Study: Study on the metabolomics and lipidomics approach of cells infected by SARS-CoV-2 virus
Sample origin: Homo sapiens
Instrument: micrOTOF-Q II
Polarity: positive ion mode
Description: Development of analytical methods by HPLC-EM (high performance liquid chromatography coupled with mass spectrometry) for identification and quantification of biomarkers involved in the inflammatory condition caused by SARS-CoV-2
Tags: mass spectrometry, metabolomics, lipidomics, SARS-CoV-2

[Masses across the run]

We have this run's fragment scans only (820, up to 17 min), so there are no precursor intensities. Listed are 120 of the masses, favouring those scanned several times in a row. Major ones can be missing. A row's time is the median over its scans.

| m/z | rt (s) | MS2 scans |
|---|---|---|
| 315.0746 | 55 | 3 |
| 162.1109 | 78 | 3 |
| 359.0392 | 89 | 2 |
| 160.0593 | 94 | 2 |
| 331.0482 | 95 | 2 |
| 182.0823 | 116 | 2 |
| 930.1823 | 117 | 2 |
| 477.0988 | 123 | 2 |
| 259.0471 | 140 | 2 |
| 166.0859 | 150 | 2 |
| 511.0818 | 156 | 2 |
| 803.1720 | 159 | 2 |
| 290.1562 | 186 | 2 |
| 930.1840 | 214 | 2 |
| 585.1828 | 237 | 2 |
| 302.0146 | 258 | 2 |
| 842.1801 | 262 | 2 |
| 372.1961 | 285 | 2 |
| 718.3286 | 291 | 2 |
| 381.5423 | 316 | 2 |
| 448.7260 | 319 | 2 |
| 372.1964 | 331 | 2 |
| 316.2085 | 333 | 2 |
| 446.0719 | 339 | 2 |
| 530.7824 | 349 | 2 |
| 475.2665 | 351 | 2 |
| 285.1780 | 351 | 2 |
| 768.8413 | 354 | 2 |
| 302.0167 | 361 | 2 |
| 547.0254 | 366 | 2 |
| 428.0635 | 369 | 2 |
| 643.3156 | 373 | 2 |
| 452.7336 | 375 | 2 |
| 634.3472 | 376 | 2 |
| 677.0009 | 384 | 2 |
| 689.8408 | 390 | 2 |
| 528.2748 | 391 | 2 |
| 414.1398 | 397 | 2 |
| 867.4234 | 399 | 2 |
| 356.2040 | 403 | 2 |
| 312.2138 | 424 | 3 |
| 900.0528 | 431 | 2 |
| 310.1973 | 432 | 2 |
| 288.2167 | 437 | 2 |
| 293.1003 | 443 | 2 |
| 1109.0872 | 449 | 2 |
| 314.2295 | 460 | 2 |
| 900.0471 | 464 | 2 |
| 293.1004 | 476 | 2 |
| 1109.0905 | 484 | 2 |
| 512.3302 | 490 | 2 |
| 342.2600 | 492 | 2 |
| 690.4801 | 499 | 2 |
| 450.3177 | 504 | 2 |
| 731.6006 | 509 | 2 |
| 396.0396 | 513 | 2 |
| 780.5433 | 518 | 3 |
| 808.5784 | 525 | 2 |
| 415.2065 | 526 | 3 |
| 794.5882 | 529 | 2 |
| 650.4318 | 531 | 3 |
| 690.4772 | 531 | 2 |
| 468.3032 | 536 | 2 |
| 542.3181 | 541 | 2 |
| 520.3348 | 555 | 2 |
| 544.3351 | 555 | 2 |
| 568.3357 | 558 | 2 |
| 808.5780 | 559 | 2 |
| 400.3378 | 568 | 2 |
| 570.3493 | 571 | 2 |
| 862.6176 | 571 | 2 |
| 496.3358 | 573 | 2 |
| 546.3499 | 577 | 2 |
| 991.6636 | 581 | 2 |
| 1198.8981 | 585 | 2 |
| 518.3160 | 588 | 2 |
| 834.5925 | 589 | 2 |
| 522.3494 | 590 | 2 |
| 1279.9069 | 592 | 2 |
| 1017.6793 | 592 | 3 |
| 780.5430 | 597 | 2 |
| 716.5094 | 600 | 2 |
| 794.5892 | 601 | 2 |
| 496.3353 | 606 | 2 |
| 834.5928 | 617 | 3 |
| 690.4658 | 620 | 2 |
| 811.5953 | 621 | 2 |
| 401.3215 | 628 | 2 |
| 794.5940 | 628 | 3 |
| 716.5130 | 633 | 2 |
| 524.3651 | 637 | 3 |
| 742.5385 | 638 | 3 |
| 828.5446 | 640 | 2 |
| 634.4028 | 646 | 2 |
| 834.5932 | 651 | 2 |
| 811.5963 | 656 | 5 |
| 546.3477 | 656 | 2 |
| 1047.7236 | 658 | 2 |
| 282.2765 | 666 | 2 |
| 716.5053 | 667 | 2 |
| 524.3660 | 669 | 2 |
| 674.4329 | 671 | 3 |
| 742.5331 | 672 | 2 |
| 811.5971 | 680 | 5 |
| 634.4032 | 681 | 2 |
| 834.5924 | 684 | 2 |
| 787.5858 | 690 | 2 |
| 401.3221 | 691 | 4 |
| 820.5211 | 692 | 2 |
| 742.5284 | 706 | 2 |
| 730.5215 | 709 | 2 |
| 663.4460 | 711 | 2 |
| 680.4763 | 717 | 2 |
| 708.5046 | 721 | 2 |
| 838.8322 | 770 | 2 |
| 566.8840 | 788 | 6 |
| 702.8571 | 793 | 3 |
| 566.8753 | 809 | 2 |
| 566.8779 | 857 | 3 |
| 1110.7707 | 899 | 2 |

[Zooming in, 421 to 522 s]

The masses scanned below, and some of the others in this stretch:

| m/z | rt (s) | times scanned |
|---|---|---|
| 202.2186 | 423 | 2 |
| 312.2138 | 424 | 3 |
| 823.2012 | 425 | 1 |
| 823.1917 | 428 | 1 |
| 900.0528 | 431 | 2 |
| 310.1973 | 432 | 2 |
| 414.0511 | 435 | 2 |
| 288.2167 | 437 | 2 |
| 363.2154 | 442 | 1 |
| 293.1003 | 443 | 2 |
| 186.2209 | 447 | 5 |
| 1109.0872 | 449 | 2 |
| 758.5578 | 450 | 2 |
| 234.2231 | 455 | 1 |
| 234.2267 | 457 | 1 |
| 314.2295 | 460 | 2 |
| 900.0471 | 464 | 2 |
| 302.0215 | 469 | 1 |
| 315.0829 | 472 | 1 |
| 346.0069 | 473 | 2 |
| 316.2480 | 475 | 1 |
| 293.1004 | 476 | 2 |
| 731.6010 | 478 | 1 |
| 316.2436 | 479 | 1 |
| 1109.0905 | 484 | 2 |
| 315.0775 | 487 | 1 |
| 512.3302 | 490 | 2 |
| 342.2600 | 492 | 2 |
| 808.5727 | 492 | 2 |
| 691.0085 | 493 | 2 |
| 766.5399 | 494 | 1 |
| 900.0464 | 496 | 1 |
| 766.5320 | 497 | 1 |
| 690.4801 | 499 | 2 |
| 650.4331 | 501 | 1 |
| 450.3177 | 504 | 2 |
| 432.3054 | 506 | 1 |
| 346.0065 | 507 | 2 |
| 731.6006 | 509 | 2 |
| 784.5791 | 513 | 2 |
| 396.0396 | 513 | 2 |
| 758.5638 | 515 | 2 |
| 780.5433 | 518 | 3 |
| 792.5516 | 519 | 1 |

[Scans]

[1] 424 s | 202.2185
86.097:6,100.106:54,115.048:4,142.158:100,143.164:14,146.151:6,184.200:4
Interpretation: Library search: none. Formula: undetermined. Low-mass fragments fit 86.097 C5H12N+.

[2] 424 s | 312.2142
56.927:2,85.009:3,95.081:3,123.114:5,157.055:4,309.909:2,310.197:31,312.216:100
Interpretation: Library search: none. Candidate ion formulas, none certain: C17H30NO4+, score 0.22.

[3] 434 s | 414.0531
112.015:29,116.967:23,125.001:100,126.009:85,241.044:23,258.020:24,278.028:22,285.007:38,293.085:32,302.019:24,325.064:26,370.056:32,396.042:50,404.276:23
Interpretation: Formula only (level 4): C17H9F2N7O2S, [M+H]+.
Peaks:
- 396.042: C17H8F2N7OS+
- 278.028: C11H6F2N5S+
- 126.009: C4HFN3O+
- 125.001: C4FN3O+•
- 116.967: C3FNOS+•

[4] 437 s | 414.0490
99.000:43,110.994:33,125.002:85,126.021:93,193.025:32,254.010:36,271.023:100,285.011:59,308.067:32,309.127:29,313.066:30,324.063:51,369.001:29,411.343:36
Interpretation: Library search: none. Candidate ion formulas, none certain: C16H17ClN3O6S+, score 0.08.

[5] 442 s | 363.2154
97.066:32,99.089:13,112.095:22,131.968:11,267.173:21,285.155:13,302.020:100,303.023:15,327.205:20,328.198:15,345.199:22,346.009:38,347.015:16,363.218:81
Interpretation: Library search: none. Formula: undetermined.

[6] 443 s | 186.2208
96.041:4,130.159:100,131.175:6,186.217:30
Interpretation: Ion formula C12H28N+; adduct and structure open. This scan alone may not settle the call.

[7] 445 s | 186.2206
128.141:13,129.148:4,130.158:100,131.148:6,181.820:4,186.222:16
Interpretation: Ion formula C12H28N+; adduct and structure open. Estimated probability 0.99. Likely class: Organonitrogen compounds.
Peaks:
- 186.222: C12H28N+ (precursor)
- 130.158: C8H20N+

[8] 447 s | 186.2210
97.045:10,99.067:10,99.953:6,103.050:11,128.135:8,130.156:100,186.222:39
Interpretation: Ion formula C12H28N+; adduct and structure open. This scan alone may not settle the call. Some main peaks are unassigned, so the spectrum may be mixed.

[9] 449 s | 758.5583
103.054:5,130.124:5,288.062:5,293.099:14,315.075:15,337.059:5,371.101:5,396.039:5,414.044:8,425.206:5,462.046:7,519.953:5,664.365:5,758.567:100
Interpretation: Best ion formula, uncertain: C42H81NO8P+. This scan alone may not settle the call.

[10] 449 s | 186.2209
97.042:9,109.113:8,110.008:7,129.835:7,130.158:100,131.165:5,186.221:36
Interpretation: Ion formula C12H28N+; adduct and structure open. Estimated probability 0.92. Likely class: Organonitrogen compounds.
Peaks:
- 186.221: C12H28N+ (precursor)
- 130.158: C8H20N+

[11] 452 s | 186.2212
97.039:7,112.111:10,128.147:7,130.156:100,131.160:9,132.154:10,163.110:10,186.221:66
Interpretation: Ion formula C12H28N+; adduct and structure open. This scan alone may not settle the call. Some main peaks are unassigned, so the spectrum may be mixed.

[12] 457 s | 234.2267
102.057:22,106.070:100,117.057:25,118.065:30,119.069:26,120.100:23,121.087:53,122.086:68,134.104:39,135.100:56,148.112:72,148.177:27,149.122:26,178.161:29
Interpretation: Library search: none. Formula: undetermined.

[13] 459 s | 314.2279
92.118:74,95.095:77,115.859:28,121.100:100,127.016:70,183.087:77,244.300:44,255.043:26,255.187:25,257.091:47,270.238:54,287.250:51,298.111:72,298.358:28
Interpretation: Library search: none. Formula: undetermined. Precursor loses CO2 to 270.238.

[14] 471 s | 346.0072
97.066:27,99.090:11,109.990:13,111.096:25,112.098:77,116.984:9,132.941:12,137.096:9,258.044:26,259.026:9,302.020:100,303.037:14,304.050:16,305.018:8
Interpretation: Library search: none. Formula: undetermined. Low-mass fragments fit 137.096 C9H13O+, 99.090 C5H11N2+.

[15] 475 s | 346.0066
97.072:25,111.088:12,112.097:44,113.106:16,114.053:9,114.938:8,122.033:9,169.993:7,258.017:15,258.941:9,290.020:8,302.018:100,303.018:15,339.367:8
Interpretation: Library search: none. Formula: undetermined. Precursor loses CO2 to 302.018. Low-mass fragments fit 122.033 C5H4N3O+, 113.106 C6H13N2+.

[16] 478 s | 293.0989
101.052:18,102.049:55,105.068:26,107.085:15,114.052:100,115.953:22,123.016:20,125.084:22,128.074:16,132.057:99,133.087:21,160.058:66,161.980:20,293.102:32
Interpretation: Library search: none. Formula: undetermined. Low-mass fragments fit 107.085 C8H11+.

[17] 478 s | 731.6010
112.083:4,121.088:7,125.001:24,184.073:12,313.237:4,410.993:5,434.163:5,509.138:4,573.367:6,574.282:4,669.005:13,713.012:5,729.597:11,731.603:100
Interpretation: Best ion formula, uncertain: C41H84N2O6P+.

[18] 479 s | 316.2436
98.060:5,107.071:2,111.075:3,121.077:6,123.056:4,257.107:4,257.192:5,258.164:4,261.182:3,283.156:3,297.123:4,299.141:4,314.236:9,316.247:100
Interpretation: Best ion formula, uncertain: C17H34NO4+. This scan alone may not settle the call.

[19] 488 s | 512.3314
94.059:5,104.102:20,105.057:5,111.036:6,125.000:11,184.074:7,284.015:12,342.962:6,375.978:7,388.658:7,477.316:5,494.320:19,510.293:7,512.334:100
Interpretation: Best ion formula, uncertain: C24H51NO8P+.

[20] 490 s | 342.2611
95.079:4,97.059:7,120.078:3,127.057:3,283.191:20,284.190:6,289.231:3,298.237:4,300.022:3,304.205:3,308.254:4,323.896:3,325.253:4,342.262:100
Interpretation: Best ion formula, uncertain: C19H36NO4+.

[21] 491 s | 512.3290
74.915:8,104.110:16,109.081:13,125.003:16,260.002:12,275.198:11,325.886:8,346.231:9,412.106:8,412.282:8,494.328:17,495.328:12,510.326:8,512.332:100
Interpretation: Best ion formula, uncertain: C24H51NO8P+. This scan alone may not settle the call.

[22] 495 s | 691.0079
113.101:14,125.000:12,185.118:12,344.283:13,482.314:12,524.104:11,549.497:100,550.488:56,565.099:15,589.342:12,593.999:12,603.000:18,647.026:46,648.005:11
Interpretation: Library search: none. Formula: undetermined. Precursor loses HNCO to 648.005.

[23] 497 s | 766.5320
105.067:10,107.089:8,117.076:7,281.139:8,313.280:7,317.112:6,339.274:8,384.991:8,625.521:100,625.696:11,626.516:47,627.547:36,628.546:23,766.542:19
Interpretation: phosphatidylethanolamine; PE 38:5; C43H76NO8P; [M+H]+.
Peaks:
- 766.542: C43H77NO8P+ (precursor)
- 317.112: C14H22O6P+

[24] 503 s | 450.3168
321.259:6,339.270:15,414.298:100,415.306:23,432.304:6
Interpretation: Best ion formula, uncertain: C26H44NO5+. This ion alone may not settle the call. Estimated probability 0.55.
Peaks:
- 415.306: C26H41NO3+•
- 414.298: C26H40NO3+

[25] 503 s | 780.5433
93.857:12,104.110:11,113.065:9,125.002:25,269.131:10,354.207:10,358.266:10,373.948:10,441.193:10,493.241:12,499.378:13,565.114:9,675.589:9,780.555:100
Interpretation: Best ion formula, uncertain: C42H80NNaO8P+. This ion alone may not settle the call.

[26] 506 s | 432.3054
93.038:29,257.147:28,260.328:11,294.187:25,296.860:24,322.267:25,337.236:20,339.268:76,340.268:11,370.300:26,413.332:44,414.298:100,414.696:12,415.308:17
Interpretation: Best ion formula, uncertain: C26H42NO4+.

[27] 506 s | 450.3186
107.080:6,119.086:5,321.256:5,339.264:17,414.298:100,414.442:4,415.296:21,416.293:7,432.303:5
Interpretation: Best ion formula, uncertain: C26H44NO5+. This ion alone may not settle the call. Estimated probability 0.68.
Peaks:
- 414.298: C26H40NO3+
- 321.256: C24H33+

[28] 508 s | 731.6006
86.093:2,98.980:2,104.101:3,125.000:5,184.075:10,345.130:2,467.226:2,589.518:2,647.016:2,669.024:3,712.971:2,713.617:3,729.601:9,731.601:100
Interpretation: Best ion formula, uncertain: C41H84N2O6P+.

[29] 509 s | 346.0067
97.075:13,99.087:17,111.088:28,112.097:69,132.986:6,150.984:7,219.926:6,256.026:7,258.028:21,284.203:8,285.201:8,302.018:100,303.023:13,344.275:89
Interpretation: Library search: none. Formula: undetermined. Precursor loses CO2 to 302.018. Low-mass fragments fit 97.075 C5H9N2+.

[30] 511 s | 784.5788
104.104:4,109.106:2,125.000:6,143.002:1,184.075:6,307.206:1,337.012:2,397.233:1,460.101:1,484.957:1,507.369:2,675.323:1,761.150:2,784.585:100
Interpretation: Tentatively the lipid PC 36:3 (C44H82NO8P, [M+H]+).

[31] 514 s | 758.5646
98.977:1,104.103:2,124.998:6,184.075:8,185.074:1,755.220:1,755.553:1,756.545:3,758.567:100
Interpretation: Probably PC 34:2, C42H80NO8P, as [M+H]+. Estimated probability 0.81.
Peaks:
- 758.567: C42H81NO8P+ (precursor)
- 184.075: C12H10NO+
- 124.998: C2H6O4P+

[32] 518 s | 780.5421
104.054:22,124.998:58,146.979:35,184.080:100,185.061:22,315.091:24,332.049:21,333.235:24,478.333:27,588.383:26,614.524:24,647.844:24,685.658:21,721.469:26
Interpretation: Best ion formula, uncertain: C44H79NO8P+. This scan alone may not settle the call.

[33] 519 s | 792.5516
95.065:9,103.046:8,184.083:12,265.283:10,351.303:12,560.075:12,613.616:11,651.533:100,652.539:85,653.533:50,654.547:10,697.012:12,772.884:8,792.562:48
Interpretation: Lipid: PE 40:6 (C45H78NO8P, [M+H]+).
Peaks:
- 652.539: C39H75NO4P+
- 651.533: C43H71O4+
- 351.303: C26H39+

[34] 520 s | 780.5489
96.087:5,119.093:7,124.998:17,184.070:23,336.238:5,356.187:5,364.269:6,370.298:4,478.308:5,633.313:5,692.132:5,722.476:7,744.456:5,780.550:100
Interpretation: Best ion formula, uncertain: C44H79NO8P+.

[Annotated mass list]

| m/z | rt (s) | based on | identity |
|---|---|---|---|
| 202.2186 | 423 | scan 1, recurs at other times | unknown (perhaps background, or a peak's tail) |
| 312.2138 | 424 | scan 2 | unknown |
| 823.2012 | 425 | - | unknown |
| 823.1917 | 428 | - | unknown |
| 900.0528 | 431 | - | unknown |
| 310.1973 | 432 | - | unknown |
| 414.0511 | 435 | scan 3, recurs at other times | probably C17H9F2N7O2S [M+H]+ (perhaps background, or a peak's tail) |
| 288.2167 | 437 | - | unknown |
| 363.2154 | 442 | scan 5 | unknown |
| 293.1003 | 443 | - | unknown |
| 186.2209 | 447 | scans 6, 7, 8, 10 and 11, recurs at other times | probably C12H28N+ (perhaps background, or a peak's tail) |
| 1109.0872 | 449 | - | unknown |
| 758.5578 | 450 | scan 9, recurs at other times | tentatively C42H81NO8P+ (perhaps background, or a peak's tail) |
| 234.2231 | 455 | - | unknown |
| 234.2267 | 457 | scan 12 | unknown |
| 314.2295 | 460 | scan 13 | unknown |
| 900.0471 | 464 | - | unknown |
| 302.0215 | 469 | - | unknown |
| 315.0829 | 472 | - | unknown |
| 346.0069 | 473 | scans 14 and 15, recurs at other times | unknown (perhaps background, or a peak's tail) |
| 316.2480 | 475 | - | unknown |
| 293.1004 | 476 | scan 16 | unknown |
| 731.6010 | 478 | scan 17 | tentatively C41H84N2O6P+ |
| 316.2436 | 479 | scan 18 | tentatively C17H34NO4+ |
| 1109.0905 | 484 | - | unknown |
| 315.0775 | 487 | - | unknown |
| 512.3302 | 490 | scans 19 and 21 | tentatively C24H51NO8P+ |
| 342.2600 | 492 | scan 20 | tentatively C19H36NO4+ |
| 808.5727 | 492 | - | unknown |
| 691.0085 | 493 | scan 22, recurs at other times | unknown (perhaps background, or a peak's tail) |
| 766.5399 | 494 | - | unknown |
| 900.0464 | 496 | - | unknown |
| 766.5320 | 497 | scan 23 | PE 38:5, C43H76NO8P [M+H]+ |
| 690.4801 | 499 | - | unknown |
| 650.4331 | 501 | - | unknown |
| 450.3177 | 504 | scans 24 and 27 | tentatively C26H44NO5+ |
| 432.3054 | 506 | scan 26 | tentatively C26H42NO4+ |
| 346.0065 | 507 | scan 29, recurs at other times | unknown (perhaps background, or a peak's tail) |
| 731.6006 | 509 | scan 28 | tentatively C41H84N2O6P+ |
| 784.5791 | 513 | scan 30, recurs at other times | tentatively PC 36:3, C44H82NO8P [M+H]+ (perhaps background, or a peak's tail) |
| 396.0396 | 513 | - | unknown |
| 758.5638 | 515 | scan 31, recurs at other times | likely PC 34:2, C42H80NO8P [M+H]+ (perhaps background, or a peak's tail) |
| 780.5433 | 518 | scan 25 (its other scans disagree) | tentatively C42H80NNaO8P+ |
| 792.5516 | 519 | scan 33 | PE 40:6, C45H78NO8P [M+H]+ |